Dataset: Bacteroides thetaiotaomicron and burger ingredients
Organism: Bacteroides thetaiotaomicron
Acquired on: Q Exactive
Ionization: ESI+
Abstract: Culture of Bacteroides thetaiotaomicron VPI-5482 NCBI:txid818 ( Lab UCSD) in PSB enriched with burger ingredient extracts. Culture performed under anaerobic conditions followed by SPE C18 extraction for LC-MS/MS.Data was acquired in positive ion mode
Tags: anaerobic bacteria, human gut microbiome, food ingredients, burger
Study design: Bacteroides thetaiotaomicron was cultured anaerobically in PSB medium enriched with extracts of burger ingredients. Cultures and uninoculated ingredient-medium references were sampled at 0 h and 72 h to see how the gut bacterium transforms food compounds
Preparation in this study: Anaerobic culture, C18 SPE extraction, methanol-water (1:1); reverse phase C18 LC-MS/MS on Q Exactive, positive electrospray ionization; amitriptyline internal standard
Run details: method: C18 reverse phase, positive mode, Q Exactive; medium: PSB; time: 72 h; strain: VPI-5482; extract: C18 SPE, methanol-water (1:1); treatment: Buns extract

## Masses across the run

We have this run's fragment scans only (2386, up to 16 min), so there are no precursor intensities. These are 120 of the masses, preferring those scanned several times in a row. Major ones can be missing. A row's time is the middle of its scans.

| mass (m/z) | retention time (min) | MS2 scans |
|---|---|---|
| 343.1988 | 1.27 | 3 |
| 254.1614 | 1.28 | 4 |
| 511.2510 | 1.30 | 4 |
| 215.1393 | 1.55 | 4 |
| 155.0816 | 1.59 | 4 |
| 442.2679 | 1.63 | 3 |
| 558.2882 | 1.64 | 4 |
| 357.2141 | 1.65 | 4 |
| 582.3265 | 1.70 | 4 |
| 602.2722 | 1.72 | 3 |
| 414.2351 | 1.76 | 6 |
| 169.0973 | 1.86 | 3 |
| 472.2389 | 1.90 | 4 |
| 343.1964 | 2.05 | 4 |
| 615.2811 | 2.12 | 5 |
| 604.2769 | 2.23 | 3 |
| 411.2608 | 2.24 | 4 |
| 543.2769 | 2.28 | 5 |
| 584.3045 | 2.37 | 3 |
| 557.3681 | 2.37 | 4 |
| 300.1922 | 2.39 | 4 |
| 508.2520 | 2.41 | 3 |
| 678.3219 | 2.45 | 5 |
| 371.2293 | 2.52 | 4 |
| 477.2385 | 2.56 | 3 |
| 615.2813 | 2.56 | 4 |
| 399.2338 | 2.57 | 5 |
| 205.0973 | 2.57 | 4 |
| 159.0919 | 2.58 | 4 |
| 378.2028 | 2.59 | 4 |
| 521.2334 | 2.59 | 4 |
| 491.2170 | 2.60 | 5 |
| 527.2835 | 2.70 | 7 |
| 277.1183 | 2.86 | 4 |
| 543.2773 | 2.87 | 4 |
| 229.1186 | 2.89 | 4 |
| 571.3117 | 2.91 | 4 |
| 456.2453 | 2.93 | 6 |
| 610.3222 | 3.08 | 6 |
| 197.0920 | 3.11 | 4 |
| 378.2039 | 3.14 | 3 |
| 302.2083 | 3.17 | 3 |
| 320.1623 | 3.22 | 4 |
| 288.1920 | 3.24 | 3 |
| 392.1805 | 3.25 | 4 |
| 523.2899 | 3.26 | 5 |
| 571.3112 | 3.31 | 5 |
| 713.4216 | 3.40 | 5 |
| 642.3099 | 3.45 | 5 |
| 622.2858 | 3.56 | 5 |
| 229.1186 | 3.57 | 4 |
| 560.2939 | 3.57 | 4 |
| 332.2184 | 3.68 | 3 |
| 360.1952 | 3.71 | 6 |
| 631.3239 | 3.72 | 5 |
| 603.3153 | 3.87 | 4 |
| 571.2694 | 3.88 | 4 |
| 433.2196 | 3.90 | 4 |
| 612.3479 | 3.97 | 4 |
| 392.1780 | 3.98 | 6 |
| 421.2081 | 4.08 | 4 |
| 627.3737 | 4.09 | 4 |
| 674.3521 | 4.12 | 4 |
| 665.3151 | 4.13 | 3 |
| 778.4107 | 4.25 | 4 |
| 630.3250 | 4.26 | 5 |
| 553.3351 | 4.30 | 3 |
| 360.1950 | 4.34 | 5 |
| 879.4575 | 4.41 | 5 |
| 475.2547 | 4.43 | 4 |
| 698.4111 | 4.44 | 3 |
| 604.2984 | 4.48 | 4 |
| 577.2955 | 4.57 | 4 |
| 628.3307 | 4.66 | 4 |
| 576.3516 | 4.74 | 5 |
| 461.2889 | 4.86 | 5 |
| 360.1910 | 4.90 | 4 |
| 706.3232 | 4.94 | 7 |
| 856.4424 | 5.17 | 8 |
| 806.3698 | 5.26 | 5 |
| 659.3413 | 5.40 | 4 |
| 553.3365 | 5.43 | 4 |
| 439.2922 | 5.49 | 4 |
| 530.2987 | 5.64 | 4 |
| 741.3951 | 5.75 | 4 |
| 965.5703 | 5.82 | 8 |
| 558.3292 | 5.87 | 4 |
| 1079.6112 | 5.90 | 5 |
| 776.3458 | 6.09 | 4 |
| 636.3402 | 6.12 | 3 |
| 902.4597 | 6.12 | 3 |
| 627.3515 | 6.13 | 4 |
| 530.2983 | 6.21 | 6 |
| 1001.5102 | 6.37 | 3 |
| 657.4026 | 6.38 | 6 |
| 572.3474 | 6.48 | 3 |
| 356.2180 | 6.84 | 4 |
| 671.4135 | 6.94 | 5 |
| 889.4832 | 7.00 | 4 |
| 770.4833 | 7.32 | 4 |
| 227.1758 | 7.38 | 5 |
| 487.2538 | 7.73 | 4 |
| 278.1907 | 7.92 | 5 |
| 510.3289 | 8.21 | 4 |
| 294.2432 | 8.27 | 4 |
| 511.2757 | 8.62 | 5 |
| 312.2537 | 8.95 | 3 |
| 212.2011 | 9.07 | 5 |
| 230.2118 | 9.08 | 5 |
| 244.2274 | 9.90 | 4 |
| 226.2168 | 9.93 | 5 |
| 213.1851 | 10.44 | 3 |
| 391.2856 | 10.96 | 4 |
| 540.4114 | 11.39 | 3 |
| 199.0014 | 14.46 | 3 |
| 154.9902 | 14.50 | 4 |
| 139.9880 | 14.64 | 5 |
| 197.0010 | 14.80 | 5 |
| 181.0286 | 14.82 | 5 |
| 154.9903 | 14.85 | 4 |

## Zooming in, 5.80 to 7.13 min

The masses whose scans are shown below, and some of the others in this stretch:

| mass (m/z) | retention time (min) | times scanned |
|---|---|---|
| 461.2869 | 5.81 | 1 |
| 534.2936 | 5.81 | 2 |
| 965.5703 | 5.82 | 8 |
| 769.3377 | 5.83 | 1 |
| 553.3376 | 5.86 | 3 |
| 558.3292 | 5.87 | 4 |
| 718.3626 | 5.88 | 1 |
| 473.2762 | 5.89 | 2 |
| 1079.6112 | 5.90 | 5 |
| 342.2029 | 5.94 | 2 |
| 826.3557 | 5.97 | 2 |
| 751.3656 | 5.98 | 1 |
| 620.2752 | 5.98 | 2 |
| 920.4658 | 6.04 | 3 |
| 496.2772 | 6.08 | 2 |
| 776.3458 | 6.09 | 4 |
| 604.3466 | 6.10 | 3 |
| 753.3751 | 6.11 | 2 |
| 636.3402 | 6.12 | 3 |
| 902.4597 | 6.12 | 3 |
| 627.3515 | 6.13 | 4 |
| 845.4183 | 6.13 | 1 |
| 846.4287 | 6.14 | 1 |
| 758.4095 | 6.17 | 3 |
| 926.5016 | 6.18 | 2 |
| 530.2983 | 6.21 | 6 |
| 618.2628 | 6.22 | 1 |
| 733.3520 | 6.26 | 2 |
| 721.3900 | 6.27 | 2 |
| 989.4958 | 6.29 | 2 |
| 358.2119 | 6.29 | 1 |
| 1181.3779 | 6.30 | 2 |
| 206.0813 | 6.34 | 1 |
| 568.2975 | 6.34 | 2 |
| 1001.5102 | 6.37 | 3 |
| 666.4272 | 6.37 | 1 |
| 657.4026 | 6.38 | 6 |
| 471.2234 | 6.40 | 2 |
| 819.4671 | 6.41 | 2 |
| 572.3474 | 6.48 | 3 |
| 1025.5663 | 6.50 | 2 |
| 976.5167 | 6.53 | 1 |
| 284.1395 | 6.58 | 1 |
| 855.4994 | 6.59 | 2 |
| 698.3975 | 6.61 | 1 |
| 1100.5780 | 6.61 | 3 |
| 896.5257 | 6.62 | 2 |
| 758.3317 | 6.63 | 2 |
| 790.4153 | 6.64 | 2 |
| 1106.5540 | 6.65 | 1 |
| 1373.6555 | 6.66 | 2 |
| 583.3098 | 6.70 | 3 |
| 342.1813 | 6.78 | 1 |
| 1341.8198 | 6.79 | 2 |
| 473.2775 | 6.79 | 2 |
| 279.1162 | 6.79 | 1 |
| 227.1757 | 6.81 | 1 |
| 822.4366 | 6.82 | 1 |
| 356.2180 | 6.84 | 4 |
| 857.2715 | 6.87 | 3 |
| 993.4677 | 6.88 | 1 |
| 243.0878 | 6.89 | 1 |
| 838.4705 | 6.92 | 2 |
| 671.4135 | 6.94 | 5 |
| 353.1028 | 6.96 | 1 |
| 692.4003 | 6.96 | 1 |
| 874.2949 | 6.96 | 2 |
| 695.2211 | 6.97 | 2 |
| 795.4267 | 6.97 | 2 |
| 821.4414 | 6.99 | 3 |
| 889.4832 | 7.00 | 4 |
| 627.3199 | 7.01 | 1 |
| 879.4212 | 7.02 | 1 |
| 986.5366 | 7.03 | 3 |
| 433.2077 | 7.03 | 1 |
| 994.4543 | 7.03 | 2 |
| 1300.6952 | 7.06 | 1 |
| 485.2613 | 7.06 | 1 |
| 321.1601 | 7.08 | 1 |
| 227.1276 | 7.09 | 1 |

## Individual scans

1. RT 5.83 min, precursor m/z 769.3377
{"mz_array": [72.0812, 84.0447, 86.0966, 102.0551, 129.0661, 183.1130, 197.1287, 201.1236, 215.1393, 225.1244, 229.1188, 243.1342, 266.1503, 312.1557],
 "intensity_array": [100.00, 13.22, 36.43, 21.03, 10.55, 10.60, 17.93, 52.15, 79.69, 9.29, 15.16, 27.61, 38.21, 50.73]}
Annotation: Low-mass fragments fit 129.0661 C5H9N2O2+, 102.0551 C4H8NO2+, 86.0966 C5H12N+, 84.0447 C4H6NO+, 72.0812 C4H10N+. Possible markers: 86.0966 (leucine or isoleucine immonium).

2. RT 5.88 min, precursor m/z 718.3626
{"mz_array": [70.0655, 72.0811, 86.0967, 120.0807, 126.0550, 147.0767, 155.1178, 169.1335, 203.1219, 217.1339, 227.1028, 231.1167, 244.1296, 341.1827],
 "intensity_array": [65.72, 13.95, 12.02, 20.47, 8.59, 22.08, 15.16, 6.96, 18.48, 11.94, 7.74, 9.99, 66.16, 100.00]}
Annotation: [M+H]+ of C34H51N7O8S; a weak lead is CSCCC(NC(=O)C(N)C(C)C)C(=O)NC(Cc1ccccc1)C(=O)N1CCCC1C(=O)N1CCCC1C(=O)NC(CCC(N)=O)C(=O)O or something close to it. (p = 0.58).
Peak formulas, by exact mass:
  70.0655 = C4H8N+
  72.0811 = C4H10N+
  86.0967 = C5H12N+
  120.0807 = C8H10N+
  126.0550 = C6H8NO2+
  147.0767 = C5H11N2O3+
  155.1178 = C8H15N2O+
  169.1335 = C9H17N2O+
  203.1219 = C9H19N2OS+
  217.1339 = C13H17N2O+
  227.1028 = C10H15N2O4+
  244.1296 = C10H18N3O4+
  341.1827 = C15H25N4O5+

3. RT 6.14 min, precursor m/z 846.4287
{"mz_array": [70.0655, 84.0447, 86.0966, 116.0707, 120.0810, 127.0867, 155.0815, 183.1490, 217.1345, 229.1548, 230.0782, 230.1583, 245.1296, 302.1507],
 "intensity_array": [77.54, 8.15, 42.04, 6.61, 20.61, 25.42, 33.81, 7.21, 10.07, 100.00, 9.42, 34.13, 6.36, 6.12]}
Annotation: Low-mass fragments fit 155.0815 C7H11N2O2+, 127.0867 C6H11N2O+, 120.0810 C8H10N+, 116.0707 C5H10NO2+, 86.0966 C5H12N+, 84.0447 C4H6NO+, 70.0655 C4H8N+. Possible markers: 120.0810 (phenylalanine immonium), 70.0655 (proline immonium).

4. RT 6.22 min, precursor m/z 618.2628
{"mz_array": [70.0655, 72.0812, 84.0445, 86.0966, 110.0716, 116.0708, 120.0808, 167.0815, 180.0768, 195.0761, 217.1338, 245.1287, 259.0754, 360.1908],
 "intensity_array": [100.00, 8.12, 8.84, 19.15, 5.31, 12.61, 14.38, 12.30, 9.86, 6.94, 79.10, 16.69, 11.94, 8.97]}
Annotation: Ion C29H40N5O8S+, likely [M+H]+ of C29H39N5O8S; structure open. (p = 0.72).
Peak formulas, by exact mass:
  70.0655 = C4H8N+
  72.0812 = C4H10N+
  84.0445 = C4H6NO+
  86.0966 = C5H12N+
  110.0716 = C5H8N3+
  116.0708 = C5H10NO2+
  120.0808 = C8H10N+
  167.0815 = C8H11N2O2+
  180.0768 = C8H10N3O2+
  195.0761 = C9H11N2O3+
  217.1338 = C13H17N2O+
  245.1287 = C14H17N2O2+

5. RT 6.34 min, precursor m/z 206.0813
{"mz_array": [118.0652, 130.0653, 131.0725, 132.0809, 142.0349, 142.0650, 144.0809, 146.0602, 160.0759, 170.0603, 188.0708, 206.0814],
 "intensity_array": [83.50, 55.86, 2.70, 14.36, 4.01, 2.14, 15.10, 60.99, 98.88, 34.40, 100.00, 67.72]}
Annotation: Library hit: Indolelactic acid; C11H11NO3; [M+H]+; O=C(O)C(O)Cc1c[nH]c2ccccc12.
Peak formulas, by exact mass:
  118.0652 = C8H8N+ (*c1c[nH]c2ccccc12)
  130.0653 = C9H8N+ indolylmethyl (quinolinium)
  132.0809 = C9H10N+ (*Cc1c[nH]c2ccccc12)
  142.0650 = C10H8N+ (CH2O2 + H2O lost)
  144.0809 = C10H10N+ (CH2O3 lost)
  146.0602 = C9H8NO+ (C2H4O2 lost)
  160.0759 = C10H10NO+ (CH2O2 lost)
  170.0603 = C11H8NO+ (2 H2O lost)
  188.0708 = C11H10NO2+ (H2O lost)
  206.0814 = precursor

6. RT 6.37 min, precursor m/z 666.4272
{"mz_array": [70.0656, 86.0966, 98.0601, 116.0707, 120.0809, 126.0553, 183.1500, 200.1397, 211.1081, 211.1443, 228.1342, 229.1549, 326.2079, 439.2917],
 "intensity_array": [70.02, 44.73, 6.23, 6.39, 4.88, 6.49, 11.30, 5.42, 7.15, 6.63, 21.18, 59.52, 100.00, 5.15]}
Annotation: Low-mass fragments fit 126.0553 C6H8NO2+, 116.0707 C5H10NO2+, 98.0601 C5H8NO+, 86.0966 C5H12N+, 70.0656 C4H8N+. Possible markers: 86.0966 (leucine or isoleucine immonium), 70.0656 (proline immonium).

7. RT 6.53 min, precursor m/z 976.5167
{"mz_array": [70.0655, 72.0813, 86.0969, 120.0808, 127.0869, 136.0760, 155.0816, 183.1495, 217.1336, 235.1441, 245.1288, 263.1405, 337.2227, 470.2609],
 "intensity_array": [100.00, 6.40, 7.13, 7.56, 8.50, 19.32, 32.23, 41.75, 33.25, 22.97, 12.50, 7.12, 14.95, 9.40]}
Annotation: Ion C49H70N9O12+, likely [M+H]+ of C49H69N9O12; structure open. (p = 0.94).
Candidates for C49H69N9O12 [M+H]+, with the chance of each:
  CCC(C)C(NC(=O)C1CCCN1C(=O)CNC(=O)C1CCCN1C(=O)C(Cc1ccccc1)NC(=O)C1CCCN1C(=O)C(NC(=O)C(N)Cc1ccc(O)cc1)C(C)C)C(=O)NC(CO)C(=O)O (in silico), p=0.11
  not listed, p=0.89
Peak formulas, by exact mass:
  70.0655 = C4H8N+
  72.0813 = C4H10N+
  86.0969 = C5H12N+
  120.0808 = C8H10N+
  127.0869 = C6H11N2O+
  136.0760 = C8H10NO+
  155.0816 = C7H11N2O2+
  183.1495 = C10H19N2O+
  217.1336 = C13H17N2O+
  235.1441 = C13H19N2O2+
  245.1288 = C14H17N2O2+

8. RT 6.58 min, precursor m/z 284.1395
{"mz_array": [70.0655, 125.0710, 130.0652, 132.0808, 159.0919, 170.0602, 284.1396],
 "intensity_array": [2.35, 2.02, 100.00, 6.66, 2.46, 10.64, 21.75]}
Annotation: [M+H]+, C16H17N3O2, c1ccc2[nH]cc(CC3NC(=O)C4CCCN4C3=O)c2c1, cyclo(L-Trp-L-Pro) [level 2]. Compound class: Carboxylic acids and derivatives.
Peak formulas, by exact mass:
  70.0655 = C4H8N+ pyrrolinium (proline/pyrrolidine immonium)
  125.0710 = C6H9N2O+
  130.0652 = C9H8N+ indolylmethyl (quinolinium)
  132.0808 = C9H10N+ (*Cc1c[nH]c2ccccc12)
  159.0919 = C10H11N2+ tryptophan immonium
  170.0602 = C11H8NO+
  284.1396 = precursor

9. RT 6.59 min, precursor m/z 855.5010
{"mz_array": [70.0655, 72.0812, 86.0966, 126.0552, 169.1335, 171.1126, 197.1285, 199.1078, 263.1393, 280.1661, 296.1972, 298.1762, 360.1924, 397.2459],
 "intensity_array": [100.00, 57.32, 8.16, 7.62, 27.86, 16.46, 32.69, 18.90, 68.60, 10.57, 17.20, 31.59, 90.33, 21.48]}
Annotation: [M+H]+ of C43H66N8O10; a weak lead is CC(C)C(NC(=O)C(NC(=O)C1CCCN1C(=O)C(N)C(C)O)C(C)C)C(=O)NC(C(=O)N1CCCC1C(=O)N1CCCC1C(=O)NC(Cc1ccccc1)C(=O)O)C(C)C or something close to it. (p = 0.51).
Peak formulas, by exact mass:
  70.0655 = C4H8N+
  72.0812 = C4H10N+
  86.0966 = C5H12N+
  126.0552 = C6H8NO2+
  169.1335 = C9H17N2O+
  171.1126 = C8H15N2O2+
  197.1285 = C10H17N2O2+
  199.1078 = C9H15N2O3+
  263.1393 = C14H19N2O3+
  280.1661 = C14H22N3O3+
  296.1972 = C15H26N3O3+
  298.1762 = C14H24N3O4+

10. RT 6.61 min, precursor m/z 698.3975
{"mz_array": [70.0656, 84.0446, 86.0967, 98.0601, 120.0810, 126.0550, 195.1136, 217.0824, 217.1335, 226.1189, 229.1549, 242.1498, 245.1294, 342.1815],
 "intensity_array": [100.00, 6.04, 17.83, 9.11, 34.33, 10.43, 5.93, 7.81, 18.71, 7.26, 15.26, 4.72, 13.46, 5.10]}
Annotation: Low-mass fragments fit 126.0550 C6H8NO2+, 120.0810 C8H10N+, 98.0601 C5H8NO+, 86.0967 C5H12N+, 84.0446 C4H6NO+, 70.0656 C4H8N+. Possible markers: 120.0810 (phenylalanine immonium), 86.0967 (leucine or isoleucine immonium), 70.0656 (proline immonium).

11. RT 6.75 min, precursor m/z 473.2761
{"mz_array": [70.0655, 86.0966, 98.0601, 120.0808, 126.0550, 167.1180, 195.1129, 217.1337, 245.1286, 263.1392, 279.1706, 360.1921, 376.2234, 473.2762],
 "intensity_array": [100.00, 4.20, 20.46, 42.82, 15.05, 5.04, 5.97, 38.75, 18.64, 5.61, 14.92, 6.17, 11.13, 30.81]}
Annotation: Ion C25H37N4O5+, likely [M+H]+ of C25H36N4O5; structure open. (p = 1.00).
Candidates for C25H36N4O5 [M+H]+, with the chance of each:
  CC(C)CC(NC(=O)C(Cc1ccccc1)NC(=O)C1CCCN1C(=O)C1CCCN1)C(=O)O (in silico), p=0.16
  CCC(C)C(NC(=O)C(Cc1ccccc1)NC(=O)C1CCCN1C(=O)C1CCCN1)C(=O)O (in silico), p=0.07
  not listed, p=0.77
Peak formulas, by exact mass:
  70.0655 = C4H8N+
  86.0966 = C5H12N+
  98.0601 = C5H8NO+
  120.0808 = C8H10N+
  126.0550 = C6H8NO2+
  167.1180 = C9H15N2O+
  195.1129 = C10H15N2O2+
  217.1337 = C13H17N2O+
  245.1286 = C14H17N2O2+
  263.1392 = C14H19N2O3+
  279.1706 = C15H23N2O3+
  360.1921 = C19H26N3O4+
  376.2234 = C20H30N3O4+ (C5H7NO lost)
  473.2762 = precursor

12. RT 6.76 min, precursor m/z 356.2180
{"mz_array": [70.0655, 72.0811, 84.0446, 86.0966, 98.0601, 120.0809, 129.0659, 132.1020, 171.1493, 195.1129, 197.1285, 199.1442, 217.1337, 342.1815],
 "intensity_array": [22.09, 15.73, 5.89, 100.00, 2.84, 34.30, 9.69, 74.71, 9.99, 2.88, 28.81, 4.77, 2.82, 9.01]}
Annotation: The ion is C17H30N3O5+. (p = 1.00).
Peak formulas, by exact mass:
  70.0655 = C4H8N+
  72.0811 = C4H10N+
  84.0446 = C4H6NO+
  86.0966 = C5H12N+
  120.0809 = C8H10N+
  129.0659 = C5H9N2O2+
  132.1020 = C6H14NO2+
  171.1493 = C9H19N2O+
  197.1285 = C10H17N2O2+
  199.1442 = C10H19N2O2+

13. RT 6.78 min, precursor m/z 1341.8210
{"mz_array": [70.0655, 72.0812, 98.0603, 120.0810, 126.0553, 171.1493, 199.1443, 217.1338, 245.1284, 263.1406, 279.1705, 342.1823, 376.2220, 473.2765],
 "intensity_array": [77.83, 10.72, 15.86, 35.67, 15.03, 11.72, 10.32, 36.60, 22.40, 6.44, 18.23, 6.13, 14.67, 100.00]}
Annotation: [2M+H]+ of C35H54N6O7; a weak lead is CC(C)CC(NC(=O)C(Cc1ccccc1)NC(=O)C1CCCN1C(=O)C1CCCN1C(=O)C(NC(=O)C(N)C(C)C)C(C)C)C(=O)O or something close to it. (p = 0.50). Class: Polypeptides. Another ion of the same compound would help confirm this.
Peak formulas, by exact mass:
  70.0655 = C4H8N+
  72.0812 = C4H10N+
  98.0603 = C5H8NO+
  120.0810 = C8H10N+
  126.0553 = C6H8NO2+
  171.1493 = C9H19N2O+
  199.1443 = C10H19N2O2+
  217.1338 = C13H17N2O+
  245.1284 = C14H17N2O2+
  279.1705 = C15H23N2O3+
  342.1823 = C19H24N3O3+

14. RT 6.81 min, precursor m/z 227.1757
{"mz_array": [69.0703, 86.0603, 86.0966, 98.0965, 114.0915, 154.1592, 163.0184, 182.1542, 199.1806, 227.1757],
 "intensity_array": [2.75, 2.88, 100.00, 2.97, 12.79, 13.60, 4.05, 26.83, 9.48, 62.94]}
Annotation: The ion is C12H23N2O2+. (p = 1.00). Class: Carboxylic acids and derivatives. May be an in-source fragment.
Peak formulas, by exact mass:
  86.0966 = C5H12N+
  114.0915 = C6H12NO+
  154.1592 = C10H20N+ (C2H3NO2 lost)
  182.1542 = C11H20NO+ (CH3NO lost)
  199.1806 = C11H23N2O+ (CO lost)
  227.1757 = precursor

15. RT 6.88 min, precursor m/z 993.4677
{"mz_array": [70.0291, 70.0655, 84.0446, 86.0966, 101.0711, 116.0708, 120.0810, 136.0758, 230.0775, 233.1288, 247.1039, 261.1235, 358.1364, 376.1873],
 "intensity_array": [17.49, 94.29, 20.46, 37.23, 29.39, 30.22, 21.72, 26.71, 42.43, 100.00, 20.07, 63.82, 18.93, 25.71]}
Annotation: The ion is C47H65N10O14+. (p = 0.98). Class: Polypeptides.
Peak formulas, by exact mass:
  70.0291 = C3H4NO+
  70.0655 = C4H8N+
  84.0446 = C4H6NO+
  86.0966 = C5H12N+
  101.0711 = C4H9N2O+
  116.0708 = C5H10NO2+
  120.0810 = C8H10N+
  136.0758 = C8H10NO+
  230.0775 = C8H12N3O5+
  233.1288 = C13H17N2O2+
  247.1039 = C8H15N4O5+
  261.1235 = C14H17N2O3+

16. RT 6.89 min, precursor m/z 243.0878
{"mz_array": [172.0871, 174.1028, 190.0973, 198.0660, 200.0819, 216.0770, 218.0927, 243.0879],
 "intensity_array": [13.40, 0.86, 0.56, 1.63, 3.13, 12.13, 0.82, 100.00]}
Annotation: C12H10N4O2, seen as [M+H]+. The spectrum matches lumichrome, Cc1cc2nc3nc(O)nc(O)c3nc2cc1C (MSI level 2). Belongs to Organoheterocyclic compounds > Pteridines and derivatives.
Peak formulas, by exact mass:
  172.0871 = C10H10N3+ (C2HNO2 lost)
  198.0660 = C11H8N3O+ (CH3NO lost)
  200.0819 = C11H10N3O+ (HNCO lost)
  216.0770 = C11H10N3O2+ (HCN lost)
  243.0879 = precursor

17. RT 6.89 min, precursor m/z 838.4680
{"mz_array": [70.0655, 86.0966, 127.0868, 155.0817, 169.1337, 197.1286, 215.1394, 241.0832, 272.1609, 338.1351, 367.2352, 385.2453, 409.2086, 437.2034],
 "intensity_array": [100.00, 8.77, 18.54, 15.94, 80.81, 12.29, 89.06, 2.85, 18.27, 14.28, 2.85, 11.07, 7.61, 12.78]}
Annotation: Ion C38H64N9O12+, likely [M+NH4]+ of C38H60N8O12; structure open. (p = 0.94).
Candidates for C38H60N8O12 [M+NH4]+, with the chance of each:
  CC(C)CC(NC(=O)C(NC(=O)C1CCCN1C(=O)C(CCC(=O)O)NC(=O)C1CCC(=O)N1)C(C)C)C(=O)NCC(=O)N1CCCC1C(=O)NC(C(=O)O)C(C)C (in silico), p=0.21
  not listed, p=0.79
Peak formulas, by exact mass:
  70.0655 = C4H8N+
  86.0966 = C5H12N+
  127.0868 = C6H11N2O+
  155.0817 = C7H11N2O2+
  169.1337 = C9H17N2O+
  197.1286 = C10H17N2O2+
  215.1394 = C10H19N2O3+
  272.1609 = C12H22N3O4+

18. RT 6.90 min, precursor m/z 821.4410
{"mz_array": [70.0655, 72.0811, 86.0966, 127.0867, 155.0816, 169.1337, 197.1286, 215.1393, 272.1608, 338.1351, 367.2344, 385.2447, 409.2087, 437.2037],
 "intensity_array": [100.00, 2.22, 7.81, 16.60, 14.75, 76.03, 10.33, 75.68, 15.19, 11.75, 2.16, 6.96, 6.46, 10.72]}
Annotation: Elutes with scan 17, and together they fit one molecule, C38H60N8O12, as [M+NH4]+ there and [M+H]+ here. So this ion is probably C38H61N8O12+.
Candidates for C38H60N8O12 [M+H]+, with the chance of each:
  CC(C)CC(NC(=O)C(NC(=O)C1CCCN1C(=O)C(CCC(=O)O)NC(=O)C1CCC(=O)N1)C(C)C)C(=O)NCC(=O)N1CCCC1C(=O)NC(C(=O)O)C(C)C (in silico), p=0.19
  not listed, p=0.81
Peak formulas, by exact mass:
  70.0655 = C4H8N+
  86.0966 = C5H12N+
  127.0867 = C6H11N2O+
  155.0816 = C7H11N2O2+
  169.1337 = C9H17N2O+
  197.1286 = C10H17N2O2+
  215.1393 = C10H19N2O3+
  272.1608 = C12H22N3O4+

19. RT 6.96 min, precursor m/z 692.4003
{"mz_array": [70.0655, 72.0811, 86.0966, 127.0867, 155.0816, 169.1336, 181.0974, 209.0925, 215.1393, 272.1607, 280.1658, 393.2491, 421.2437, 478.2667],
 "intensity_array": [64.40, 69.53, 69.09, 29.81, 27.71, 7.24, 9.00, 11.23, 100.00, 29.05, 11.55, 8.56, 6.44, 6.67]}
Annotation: Ion C33H54N7O9+, likely [M+H]+ of C33H53N7O9; structure open. (p = 0.74). Class: Polypeptides.
Candidates, with the chance of each:
  CC(C)CC(NC(=O)C(NC(=O)C1CCCN1C(=O)C1CCC(=O)N1)C(C)C)C(=O)NCC(=O)N1CCCC1C(=O)NC(C(=O)O)C(C)C as [M+H]+ (in silico), p=0.11
  CC(C)CC(NC(=O)C(NC(=O)C1CCCN1C(=O)C(N)CCC(=O)O)C(C)C)C(=O)NCC(=O)N1CCCC1C(=O)NC(C(=O)O)C(C)C as [M+H-H2O]+, p=0.03
  CCC(C)C(NC(=O)C(NC(=O)C1CCCN1C(=O)C1CCC(=O)N1)C(C)C)C(=O)NCC(=O)N1CCCC1C(=O)NC(C(=O)O)C(C)C as [M+H]+ (in silico), p=0.03
  not listed, p=0.83
Peak formulas, by exact mass:
  70.0655 = C4H8N+
  72.0811 = C4H10N+
  86.0966 = C5H12N+
  127.0867 = C6H11N2O+
  155.0816 = C7H11N2O2+
  169.1336 = C9H17N2O+
  181.0974 = C9H13N2O2+
  209.0925 = C10H13N2O3+
  215.1393 = C10H19N2O3+
  272.1607 = C12H22N3O4+
  280.1658 = C14H22N3O3+
  478.2667 = C23H36N5O6+

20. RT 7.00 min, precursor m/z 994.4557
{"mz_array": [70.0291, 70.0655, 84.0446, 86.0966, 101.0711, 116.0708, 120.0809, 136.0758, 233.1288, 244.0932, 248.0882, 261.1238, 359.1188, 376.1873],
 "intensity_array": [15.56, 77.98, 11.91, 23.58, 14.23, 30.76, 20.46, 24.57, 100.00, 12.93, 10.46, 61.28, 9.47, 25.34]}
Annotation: Low-mass fragments fit 136.0758 C8H10NO+, 120.0809 C8H10N+, 116.0708 C5H10NO2+, 101.0711 C4H9N2O+, 86.0966 C5H12N+, 84.0446 C4H6NO+, 70.0655 C4H8N+, 70.0291 C3H4NO+. Possible markers: 136.0758 (tyrosine immonium), 120.0809 (phenylalanine immonium), 86.0966 (leucine or isoleucine immonium).

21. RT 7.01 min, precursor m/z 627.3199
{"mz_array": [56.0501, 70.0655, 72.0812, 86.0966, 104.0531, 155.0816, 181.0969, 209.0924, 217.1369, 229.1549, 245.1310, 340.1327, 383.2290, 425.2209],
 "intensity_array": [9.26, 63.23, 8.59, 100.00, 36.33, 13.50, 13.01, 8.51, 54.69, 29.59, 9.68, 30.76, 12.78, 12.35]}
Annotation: Ion C28H47N6O8S+, likely [M+H]+ of C28H46N6O8S; structure open. (p = 0.84). Class: Polypeptides. This scan alone may not settle the call.
Candidates for C28H46N6O8S [M+H]+, with the chance of each:
  CCC(C)C(NC(=O)C(CCSC)NC(=O)C1CCCN1C(=O)C1CCC(=O)N1)C(=O)NCC(=O)NC(C(=O)O)C(C)C (in silico), p=0.15
  not listed, p=0.85
Peak formulas, by exact mass:
  56.0501 = C3H6N+
  70.0655 = C4H8N+
  72.0812 = C4H10N+
  86.0966 = C5H12N+
  104.0531 = C4H10NS+
  155.0816 = C7H11N2O2+
  181.0969 = C9H13N2O2+
  209.0924 = C10H13N2O3+
  217.1369 = C10H21N2OS+
  229.1549 = C11H21N2O3+
  383.2290 = C18H31N4O5+

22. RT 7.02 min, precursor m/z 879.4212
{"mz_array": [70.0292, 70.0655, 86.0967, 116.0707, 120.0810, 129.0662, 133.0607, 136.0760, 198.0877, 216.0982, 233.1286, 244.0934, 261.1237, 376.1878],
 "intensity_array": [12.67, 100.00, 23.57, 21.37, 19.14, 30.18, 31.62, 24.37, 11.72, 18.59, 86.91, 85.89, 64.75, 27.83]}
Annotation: Ion C43H59N8O12+, likely [M+H]+ of C43H58N8O12; structure open. (p = 0.99).
Peak formulas, by exact mass:
  70.0292 = C3H4NO+
  70.0655 = C4H8N+
  86.0967 = C5H12N+
  116.0707 = C5H10NO2+
  120.0810 = C8H10N+
  129.0662 = C5H9N2O2+
  133.0607 = C4H9N2O3+
  136.0760 = C8H10NO+
  198.0877 = C8H12N3O3+
  216.0982 = C8H14N3O4+
  233.1286 = C13H17N2O2+
  244.0934 = C9H14N3O5+
  261.1237 = C14H17N2O3+

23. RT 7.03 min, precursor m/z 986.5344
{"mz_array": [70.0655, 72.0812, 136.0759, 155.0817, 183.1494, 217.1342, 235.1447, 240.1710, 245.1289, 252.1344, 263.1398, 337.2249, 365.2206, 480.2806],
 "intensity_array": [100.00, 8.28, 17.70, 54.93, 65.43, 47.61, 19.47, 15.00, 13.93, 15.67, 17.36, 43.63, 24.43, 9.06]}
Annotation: [M+H]+ of C51H71N9O11; a weak lead is CCC(C)C(NC(=O)C1CCCN1C(=O)CNC(=O)C1CCCN1C(=O)C(Cc1ccccc1)NC(=O)C1CCCN1C(=O)C(Cc1ccc(O)cc1)NC(=O)C(N)C(C)C)C(=O)N1CCCC1C(=O)O or something close to it. (p = 0.52).
Candidates for C51H71N9O11 [M+H]+, with the chance of each:
  CCC(C)C(NC(=O)C1CCCN1C(=O)CNC(=O)C1CCCN1C(=O)C(Cc1ccccc1)NC(=O)C1CCCN1C(=O)C(Cc1ccc(O)cc1)NC(=O)C(N)C(C)C)C(=O)N1CCCC1C(=O)O, p=0.35
  not listed, p=0.65
Peak formulas, by exact mass:
  70.0655 = C4H8N+
  72.0812 = C4H10N+
  136.0759 = C8H10NO+
  155.0817 = C7H11N2O2+
  183.1494 = C10H19N2O+
  217.1342 = C13H17N2O+
  235.1447 = C13H19N2O2+
  240.1710 = C12H22N3O2+
  245.1289 = C14H17N2O2+
  252.1344 = C12H18N3O3+
  263.1398 = C14H19N2O3+
  365.2206 = C19H25N8+

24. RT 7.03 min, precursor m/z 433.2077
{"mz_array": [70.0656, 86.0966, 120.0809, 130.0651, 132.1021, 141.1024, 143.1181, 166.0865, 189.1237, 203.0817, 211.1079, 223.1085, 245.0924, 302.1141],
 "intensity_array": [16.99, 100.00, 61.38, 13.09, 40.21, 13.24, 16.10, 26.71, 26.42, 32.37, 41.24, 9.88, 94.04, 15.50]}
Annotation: Ion C21H29N4O6+, likely [M+H]+ of C21H28N4O6; structure open. (p = 0.74).
Peak formulas, by exact mass:
  70.0656 = C4H8N+
  86.0966 = C5H12N+
  120.0809 = C8H10N+
  130.0651 = C9H8N+
  132.1021 = C6H14NO2+
  141.1024 = C7H13N2O+
  143.1181 = C7H15N2O+
  166.0865 = C9H12NO2+
  189.1237 = C8H17N2O3+
  203.0817 = C11H11N2O2+
  211.1079 = C10H15N2O3+
  223.1085 = C11H15N2O3+
  245.0924 = C13H13N2O3+
  302.1141 = C15H16N3O4+

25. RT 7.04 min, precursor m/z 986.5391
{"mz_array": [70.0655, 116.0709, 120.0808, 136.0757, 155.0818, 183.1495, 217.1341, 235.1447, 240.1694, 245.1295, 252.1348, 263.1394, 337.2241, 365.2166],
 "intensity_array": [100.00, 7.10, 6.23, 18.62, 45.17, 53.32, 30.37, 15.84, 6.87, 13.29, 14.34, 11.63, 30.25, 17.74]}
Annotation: [M+H]+ of C51H71N9O11; a weak lead is CCC(C)C(NC(=O)C1CCCN1C(=O)CNC(=O)C1CCCN1C(=O)C(Cc1ccccc1)NC(=O)C1CCCN1C(=O)C(Cc1ccc(O)cc1)NC(=O)C(N)C(C)C)C(=O)N1CCCC1C(=O)O or something close to it. (p = 0.52).
Candidates for C51H71N9O11 [M+H]+, with the chance of each:
  CCC(C)C(NC(=O)C1CCCN1C(=O)CNC(=O)C1CCCN1C(=O)C(Cc1ccccc1)NC(=O)C1CCCN1C(=O)C(Cc1ccc(O)cc1)NC(=O)C(N)C(C)C)C(=O)N1CCCC1C(=O)O, p=0.35
  not listed, p=0.65
Peak formulas, by exact mass:
  70.0655 = C4H8N+
  116.0709 = C5H10NO2+
  120.0808 = C8H10N+
  136.0757 = C8H10NO+
  155.0818 = C7H11N2O2+
  183.1495 = C10H19N2O+
  217.1341 = C13H17N2O+
  235.1447 = C13H19N2O2+
  245.1295 = C14H17N2O2+
  252.1348 = C12H18N3O3+
  263.1394 = C14H19N2O3+
  337.2241 = C17H29N4O3+
  365.2166 = C17H33O8+

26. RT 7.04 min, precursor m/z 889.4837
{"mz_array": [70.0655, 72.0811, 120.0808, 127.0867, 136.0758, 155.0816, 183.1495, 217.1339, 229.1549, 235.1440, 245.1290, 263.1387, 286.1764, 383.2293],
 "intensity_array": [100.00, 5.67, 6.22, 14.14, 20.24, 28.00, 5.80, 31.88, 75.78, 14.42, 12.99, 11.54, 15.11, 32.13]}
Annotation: [M+H]+ of C46H64N8O10; a weak lead is CCC(C)C(NC(=O)C1CCCN1C(=O)CNC(=O)C1CCCN1C(=O)C(Cc1ccccc1)NC(=O)C1CCCN1C(=O)C(Cc1ccc(O)cc1)NC(=O)C(N)C(C)C)C(=O)O or something close to it. (p = 0.52). Class: Carboxylic acids and derivatives.
Candidates for C46H64N8O10 [M+H]+, with the chance of each:
  CCC(C)C(NC(=O)C1CCCN1C(=O)CNC(=O)C1CCCN1C(=O)C(Cc1ccccc1)NC(=O)C1CCCN1C(=O)C(Cc1ccc(O)cc1)NC(=O)C(N)C(C)C)C(=O)O, p=0.23
  CCC(C)C(NC(=O)C1CCCN1C(=O)CNC(=O)C1CCCN1C(=O)C(Cc1ccccc1)NC(=O)C1CCCN1C(=O)C(NC(=O)C(N)Cc1ccc(O)cc1)C(C)C)C(=O)O (in silico), p=0.03
  not listed, p=0.74
Peak formulas, by exact mass:
  70.0655 = C4H8N+
  72.0811 = C4H10N+
  120.0808 = C8H10N+
  127.0867 = C6H11N2O+
  136.0758 = C8H10NO+
  155.0816 = C7H11N2O2+
  183.1495 = C10H19N2O+
  217.1339 = C13H17N2O+
  229.1549 = C11H21N2O3+
  235.1440 = C13H19N2O2+
  245.1290 = C14H17N2O2+
  263.1387 = C14H19N2O3+
  286.1764 = C13H24N3O4+

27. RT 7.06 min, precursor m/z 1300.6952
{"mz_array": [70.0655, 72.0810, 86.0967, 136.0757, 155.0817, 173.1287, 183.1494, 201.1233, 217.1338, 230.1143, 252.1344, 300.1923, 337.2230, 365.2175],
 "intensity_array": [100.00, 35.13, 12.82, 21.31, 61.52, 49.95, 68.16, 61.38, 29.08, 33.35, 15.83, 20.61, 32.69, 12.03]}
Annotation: Best ion formula, uncertain: C64H94N13O16+. (p = 0.59).
Peak formulas, by exact mass:
  70.0655 = C4H8N+
  72.0810 = C4H10N+
  86.0967 = C5H12N+
  136.0757 = C8H10NO+
  155.0817 = C7H11N2O2+
  173.1287 = C8H17N2O2+
  183.1494 = C10H19N2O+
  201.1233 = C9H17N2O3+
  217.1338 = C13H17N2O+
  252.1344 = C12H18N3O3+

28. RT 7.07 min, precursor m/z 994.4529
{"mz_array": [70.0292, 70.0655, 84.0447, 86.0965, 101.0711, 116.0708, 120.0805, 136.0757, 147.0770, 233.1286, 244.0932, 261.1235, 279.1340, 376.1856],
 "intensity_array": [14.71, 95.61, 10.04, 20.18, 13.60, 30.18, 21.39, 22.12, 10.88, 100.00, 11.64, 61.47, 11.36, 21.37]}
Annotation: Low-mass fragments fit 147.0770 C5H11N2O3+, 136.0757 C8H10NO+, 120.0805 C8H10N+, 116.0708 C5H10NO2+, 101.0711 C4H9N2O+, 86.0965 C5H12N+, 84.0447 C4H6NO+, 70.0655 C4H8N+, 70.0292 C3H4NO+. Possible markers: 136.0757 (tyrosine immonium), 120.0805 (phenylalanine immonium), 86.0965 (leucine or isoleucine immonium).

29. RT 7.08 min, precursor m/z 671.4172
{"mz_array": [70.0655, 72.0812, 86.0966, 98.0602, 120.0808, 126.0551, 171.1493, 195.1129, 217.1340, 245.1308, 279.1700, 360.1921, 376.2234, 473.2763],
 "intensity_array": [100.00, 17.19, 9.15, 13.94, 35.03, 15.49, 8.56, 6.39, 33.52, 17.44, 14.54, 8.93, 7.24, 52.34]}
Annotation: [M+H]+ of C35H54N6O7; a weak lead is CC(C)CC(NC(=O)C(Cc1ccccc1)NC(=O)C1CCCN1C(=O)C1CCCN1C(=O)C(NC(=O)C(N)C(C)C)C(C)C)C(=O)O or something close to it. (p = 0.60). Class: Polypeptides.
Peak formulas, by exact mass:
  70.0655 = C4H8N+
  72.0812 = C4H10N+
  86.0966 = C5H12N+
  98.0602 = C5H8NO+
  120.0808 = C8H10N+
  126.0551 = C6H8NO2+
  171.1493 = C9H19N2O+
  195.1129 = C10H15N2O2+
  217.1340 = C13H17N2O+
  279.1700 = C15H23N2O3+
  360.1921 = C19H26N3O4+
  376.2234 = C20H30N3O4+
  473.2763 = C25H37N4O5+

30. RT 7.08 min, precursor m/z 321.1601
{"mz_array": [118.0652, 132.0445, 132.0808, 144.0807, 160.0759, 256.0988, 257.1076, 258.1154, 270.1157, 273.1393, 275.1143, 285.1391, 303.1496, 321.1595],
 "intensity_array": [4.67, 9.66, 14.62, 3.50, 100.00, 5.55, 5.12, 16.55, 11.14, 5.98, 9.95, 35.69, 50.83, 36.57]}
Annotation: Tentatively OCCc1c(-c2[nH]c3ccccc3c2CCO)[nH]c2ccccc12 (C20H20N2O2, [M+H]+). (p = 0.52). Class: Indoles and derivatives.
Candidates for C20H20N2O2 [M+H]+, with the chance of each:
  OCCc1c(-c2[nH]c3ccccc3c2CCO)[nH]c2ccccc12, p=0.52
  CC(O)(c1[nH]c2ccccc2c1CCO)c1c[nH]c2ccccc12 (in silico), p=0.03
  not listed, p=0.45
Peak formulas, by exact mass:
  118.0652 = C8H8N+
  132.0445 = C8H6NO+
  132.0808 = C9H10N+
  160.0759 = C10H10NO+
  257.1076 = C18H13N2+
  258.1154 = C18H14N2+•
  270.1157 = C19H14N2+•
  273.1393 = C19H17N2+ (CH4O2 lost)
  285.1391 = C20H17N2+ (2 H2O lost)
  303.1496 = C20H19N2O+ (H2O lost)
  321.1595 = precursor

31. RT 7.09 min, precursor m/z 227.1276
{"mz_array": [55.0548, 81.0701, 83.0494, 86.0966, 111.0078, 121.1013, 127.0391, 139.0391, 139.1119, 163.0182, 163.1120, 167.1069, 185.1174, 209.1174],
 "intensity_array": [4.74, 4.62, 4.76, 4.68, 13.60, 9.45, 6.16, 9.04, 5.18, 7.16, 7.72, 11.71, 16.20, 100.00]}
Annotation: Ion C12H19O4+, likely [M+H]+ of C12H18O4; structure open. (p = 0.97).
Peak formulas, by exact mass:
  55.0548 = C4H7+
  81.0701 = C6H9+
  83.0494 = C5H7O+
  111.0078 = C5H3O3+
  121.1013 = C9H13+
  127.0391 = C6H7O3+
  139.0391 = C7H7O3+ (C5H12O lost)
  139.1119 = C9H15O+ (C3H4O3 lost)
  163.1120 = C11H15O+ (CH2O2 + H2O lost)
  167.1069 = C10H15O2+ (C2H4O2 lost)
  185.1174 = C10H17O3+ (C2H2O lost)
  209.1174 = C12H17O3+ (H2O lost)

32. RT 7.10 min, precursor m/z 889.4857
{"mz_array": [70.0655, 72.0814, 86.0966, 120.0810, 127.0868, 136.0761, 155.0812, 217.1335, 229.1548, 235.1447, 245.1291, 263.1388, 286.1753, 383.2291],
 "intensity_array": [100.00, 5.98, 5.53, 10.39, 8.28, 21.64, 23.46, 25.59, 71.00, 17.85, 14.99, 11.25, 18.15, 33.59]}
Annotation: [M+H]+ of C46H64N8O10; a weak lead is CCC(C)C(NC(=O)C1CCCN1C(=O)CNC(=O)C1CCCN1C(=O)C(Cc1ccccc1)NC(=O)C1CCCN1C(=O)C(Cc1ccc(O)cc1)NC(=O)C(N)C(C)C)C(=O)O or something close to it. (p = 0.52). Class: Carboxylic acids and derivatives.
Candidates for C46H64N8O10 [M+H]+, with the chance of each:
  CCC(C)C(NC(=O)C1CCCN1C(=O)CNC(=O)C1CCCN1C(=O)C(Cc1ccccc1)NC(=O)C1CCCN1C(=O)C(Cc1ccc(O)cc1)NC(=O)C(N)C(C)C)C(=O)O, p=0.23
  CCC(C)C(NC(=O)C1CCCN1C(=O)CNC(=O)C1CCCN1C(=O)C(Cc1ccccc1)NC(=O)C1CCCN1C(=O)C(NC(=O)C(N)Cc1ccc(O)cc1)C(C)C)C(=O)O (in silico), p=0.03
  not listed, p=0.74
Peak formulas, by exact mass:
  70.0655 = C4H8N+
  72.0814 = C4H10N+
  86.0966 = C5H12N+
  120.0810 = C8H10N+
  127.0868 = C6H11N2O+
  136.0761 = C8H10NO+
  155.0812 = C7H11N2O2+
  217.1335 = C13H17N2O+
  229.1548 = C11H21N2O3+
  235.1447 = C13H19N2O2+
  245.1291 = C14H17N2O2+
  263.1388 = C14H19N2O3+
  286.1753 = C11H22N6O3+•

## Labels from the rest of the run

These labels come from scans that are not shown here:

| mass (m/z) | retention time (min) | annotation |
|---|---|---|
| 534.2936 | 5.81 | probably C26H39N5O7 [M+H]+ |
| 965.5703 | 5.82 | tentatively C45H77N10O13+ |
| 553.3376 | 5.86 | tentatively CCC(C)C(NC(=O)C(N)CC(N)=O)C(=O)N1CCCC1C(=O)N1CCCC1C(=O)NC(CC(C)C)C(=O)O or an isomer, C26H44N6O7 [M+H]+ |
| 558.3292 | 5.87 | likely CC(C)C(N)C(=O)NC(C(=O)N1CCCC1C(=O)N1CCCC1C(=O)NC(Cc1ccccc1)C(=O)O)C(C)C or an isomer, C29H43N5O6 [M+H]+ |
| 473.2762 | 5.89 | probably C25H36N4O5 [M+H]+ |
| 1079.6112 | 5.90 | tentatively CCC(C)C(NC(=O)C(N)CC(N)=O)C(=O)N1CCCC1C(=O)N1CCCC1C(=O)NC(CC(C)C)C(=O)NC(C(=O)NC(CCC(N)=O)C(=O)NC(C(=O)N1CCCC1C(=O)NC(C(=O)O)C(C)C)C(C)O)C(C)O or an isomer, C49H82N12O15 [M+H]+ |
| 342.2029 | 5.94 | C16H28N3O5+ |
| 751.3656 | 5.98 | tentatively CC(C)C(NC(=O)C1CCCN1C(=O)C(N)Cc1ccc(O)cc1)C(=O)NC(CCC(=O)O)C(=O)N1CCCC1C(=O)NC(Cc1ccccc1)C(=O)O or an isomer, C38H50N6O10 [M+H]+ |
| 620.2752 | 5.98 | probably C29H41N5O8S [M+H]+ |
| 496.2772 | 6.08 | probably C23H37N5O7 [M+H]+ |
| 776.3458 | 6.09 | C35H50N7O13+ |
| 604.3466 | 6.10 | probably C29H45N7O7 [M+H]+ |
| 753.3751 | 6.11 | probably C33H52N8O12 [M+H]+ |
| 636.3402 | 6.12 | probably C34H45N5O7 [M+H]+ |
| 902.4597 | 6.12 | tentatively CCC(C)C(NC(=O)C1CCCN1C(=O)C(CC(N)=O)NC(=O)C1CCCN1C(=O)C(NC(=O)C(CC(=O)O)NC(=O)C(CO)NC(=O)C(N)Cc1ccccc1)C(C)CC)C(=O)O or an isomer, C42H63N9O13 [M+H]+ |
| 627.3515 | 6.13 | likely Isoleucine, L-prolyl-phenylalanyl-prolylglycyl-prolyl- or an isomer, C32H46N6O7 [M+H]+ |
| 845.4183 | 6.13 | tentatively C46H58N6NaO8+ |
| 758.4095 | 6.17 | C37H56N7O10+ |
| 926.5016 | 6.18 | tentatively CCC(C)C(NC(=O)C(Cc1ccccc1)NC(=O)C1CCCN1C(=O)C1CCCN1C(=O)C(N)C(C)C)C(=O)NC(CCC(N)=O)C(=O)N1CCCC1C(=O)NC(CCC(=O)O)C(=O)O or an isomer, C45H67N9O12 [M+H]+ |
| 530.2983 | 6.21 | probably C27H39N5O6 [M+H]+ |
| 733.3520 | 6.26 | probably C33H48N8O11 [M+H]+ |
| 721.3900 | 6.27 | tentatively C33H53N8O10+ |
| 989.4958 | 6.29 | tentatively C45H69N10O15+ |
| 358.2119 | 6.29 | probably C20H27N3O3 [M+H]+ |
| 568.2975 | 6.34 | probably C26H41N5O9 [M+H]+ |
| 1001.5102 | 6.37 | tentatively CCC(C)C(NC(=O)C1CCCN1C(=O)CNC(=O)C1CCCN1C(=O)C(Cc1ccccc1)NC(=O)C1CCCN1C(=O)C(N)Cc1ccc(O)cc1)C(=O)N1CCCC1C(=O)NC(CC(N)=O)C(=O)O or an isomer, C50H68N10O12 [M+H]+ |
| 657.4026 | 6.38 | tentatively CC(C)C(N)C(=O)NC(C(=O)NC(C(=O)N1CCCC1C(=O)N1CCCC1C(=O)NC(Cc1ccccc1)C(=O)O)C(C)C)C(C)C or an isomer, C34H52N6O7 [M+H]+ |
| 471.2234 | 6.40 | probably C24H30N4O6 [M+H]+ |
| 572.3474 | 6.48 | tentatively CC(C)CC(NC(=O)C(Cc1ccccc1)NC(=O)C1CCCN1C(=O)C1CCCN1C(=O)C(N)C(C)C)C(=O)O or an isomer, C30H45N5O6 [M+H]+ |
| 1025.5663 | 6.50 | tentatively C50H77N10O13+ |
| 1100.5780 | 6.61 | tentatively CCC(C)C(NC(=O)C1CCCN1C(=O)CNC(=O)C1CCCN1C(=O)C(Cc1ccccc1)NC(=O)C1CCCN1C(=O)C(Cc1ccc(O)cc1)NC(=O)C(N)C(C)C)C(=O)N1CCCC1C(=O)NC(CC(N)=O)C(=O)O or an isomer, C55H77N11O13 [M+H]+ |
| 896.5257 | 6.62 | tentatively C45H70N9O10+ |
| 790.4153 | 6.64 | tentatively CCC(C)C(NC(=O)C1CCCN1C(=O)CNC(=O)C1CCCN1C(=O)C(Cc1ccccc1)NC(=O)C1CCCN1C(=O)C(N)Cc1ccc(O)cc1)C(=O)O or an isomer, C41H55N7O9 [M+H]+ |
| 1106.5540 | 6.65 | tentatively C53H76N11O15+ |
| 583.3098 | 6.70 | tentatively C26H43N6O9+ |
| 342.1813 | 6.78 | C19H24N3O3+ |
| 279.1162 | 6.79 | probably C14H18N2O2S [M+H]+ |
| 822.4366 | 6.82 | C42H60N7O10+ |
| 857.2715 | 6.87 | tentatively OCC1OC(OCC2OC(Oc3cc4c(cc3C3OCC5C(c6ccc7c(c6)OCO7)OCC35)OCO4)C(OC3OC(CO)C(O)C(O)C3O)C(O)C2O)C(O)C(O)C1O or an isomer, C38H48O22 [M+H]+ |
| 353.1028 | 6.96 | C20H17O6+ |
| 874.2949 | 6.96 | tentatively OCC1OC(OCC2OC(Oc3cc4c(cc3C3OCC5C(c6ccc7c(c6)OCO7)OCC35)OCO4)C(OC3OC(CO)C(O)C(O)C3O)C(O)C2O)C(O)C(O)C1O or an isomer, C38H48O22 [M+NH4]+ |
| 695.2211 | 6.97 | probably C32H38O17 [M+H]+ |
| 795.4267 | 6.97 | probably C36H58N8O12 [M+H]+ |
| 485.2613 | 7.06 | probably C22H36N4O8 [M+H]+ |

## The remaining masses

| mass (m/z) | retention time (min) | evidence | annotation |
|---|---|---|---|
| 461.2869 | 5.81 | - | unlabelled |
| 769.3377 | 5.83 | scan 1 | unlabelled |
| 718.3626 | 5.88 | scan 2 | tentatively CSCCC(NC(=O)C(N)C(C)C)C(=O)NC(Cc1ccccc1)C(=O)N1CCCC1C(=O)N1CCCC1C(=O)NC(CCC(N)=O)C(=O)O or an isomer, C34H51N7O8S [M+H]+ |
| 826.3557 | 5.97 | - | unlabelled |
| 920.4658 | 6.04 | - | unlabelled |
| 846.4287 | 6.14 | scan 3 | unlabelled |
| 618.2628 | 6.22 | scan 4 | probably C29H39N5O8S [M+H]+ |
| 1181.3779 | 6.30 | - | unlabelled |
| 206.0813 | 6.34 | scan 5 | putatively Indolelactic acid, C11H11NO3 [M+H]+ |
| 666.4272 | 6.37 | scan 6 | unlabelled |
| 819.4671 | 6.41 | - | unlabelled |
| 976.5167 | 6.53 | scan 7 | probably C49H69N9O12 [M+H]+ |
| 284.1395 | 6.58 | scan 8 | putatively cyclo(L-Trp-L-Pro), C16H17N3O2 [M+H]+ |
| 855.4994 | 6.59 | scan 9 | tentatively CC(C)C(NC(=O)C(NC(=O)C1CCCN1C(=O)C(N)C(C)O)C(C)C)C(=O)NC(C(=O)N1CCCC1C(=O)N1CCCC1C(=O)NC(Cc1ccccc1)C(=O)O)C(C)C or an isomer, C43H66N8O10 [M+H]+ |
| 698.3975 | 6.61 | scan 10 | unlabelled |
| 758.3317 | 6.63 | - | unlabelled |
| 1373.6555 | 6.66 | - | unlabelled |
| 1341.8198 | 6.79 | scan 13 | tentatively CC(C)CC(NC(=O)C(Cc1ccccc1)NC(=O)C1CCCN1C(=O)C1CCCN1C(=O)C(NC(=O)C(N)C(C)C)C(C)C)C(=O)O or an isomer, C35H54N6O7 [2M+H]+ |
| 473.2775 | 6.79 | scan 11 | probably C25H36N4O5 [M+H]+ |
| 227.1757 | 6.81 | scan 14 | C12H23N2O2+ |
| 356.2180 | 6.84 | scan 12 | C17H30N3O5+ |
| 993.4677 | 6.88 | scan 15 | C47H65N10O14+ |
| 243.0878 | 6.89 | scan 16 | putatively lumichrome, C12H10N4O2 [M+H]+ |
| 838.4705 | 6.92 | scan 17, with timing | probably [M+NH4]+ of the molecule that gives 821.4414 (C38H60N8O12) |
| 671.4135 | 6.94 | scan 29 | tentatively CC(C)CC(NC(=O)C(Cc1ccccc1)NC(=O)C1CCCN1C(=O)C1CCCN1C(=O)C(NC(=O)C(N)C(C)C)C(C)C)C(=O)O or an isomer, C35H54N6O7 [M+H]+ |
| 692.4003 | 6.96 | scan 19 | probably C33H53N7O9 [M+H]+ |
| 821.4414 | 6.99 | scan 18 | probably C38H60N8O12 [M+H]+ |
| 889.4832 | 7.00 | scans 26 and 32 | tentatively CCC(C)C(NC(=O)C1CCCN1C(=O)CNC(=O)C1CCCN1C(=O)C(Cc1ccccc1)NC(=O)C1CCCN1C(=O)C(Cc1ccc(O)cc1)NC(=O)C(N)C(C)C)C(=O)O or an isomer, C46H64N8O10 [M+H]+ |
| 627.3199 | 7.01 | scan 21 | probably C28H46N6O8S [M+H]+ |
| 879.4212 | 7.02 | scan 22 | probably C43H58N8O12 [M+H]+ |
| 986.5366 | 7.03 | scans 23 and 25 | tentatively CCC(C)C(NC(=O)C1CCCN1C(=O)CNC(=O)C1CCCN1C(=O)C(Cc1ccccc1)NC(=O)C1CCCN1C(=O)C(Cc1ccc(O)cc1)NC(=O)C(N)C(C)C)C(=O)N1CCCC1C(=O)O or an isomer, C51H71N9O11 [M+H]+ |
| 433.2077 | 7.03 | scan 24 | probably C21H28N4O6 [M+H]+ |
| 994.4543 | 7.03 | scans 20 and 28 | unlabelled |
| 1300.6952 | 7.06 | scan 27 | tentatively C64H94N13O16+ |
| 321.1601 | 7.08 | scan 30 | tentatively OCCc1c(-c2[nH]c3ccccc3c2CCO)[nH]c2ccccc12, C20H20N2O2 [M+H]+ |
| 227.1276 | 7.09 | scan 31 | probably C12H18O4 [M+H]+ |

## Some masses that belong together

- At 6.99 min, 2 masses probably come from one molecule, C38H60N8O12: 821.4414 [M+H]+ and 838.4705 [M+NH4]+.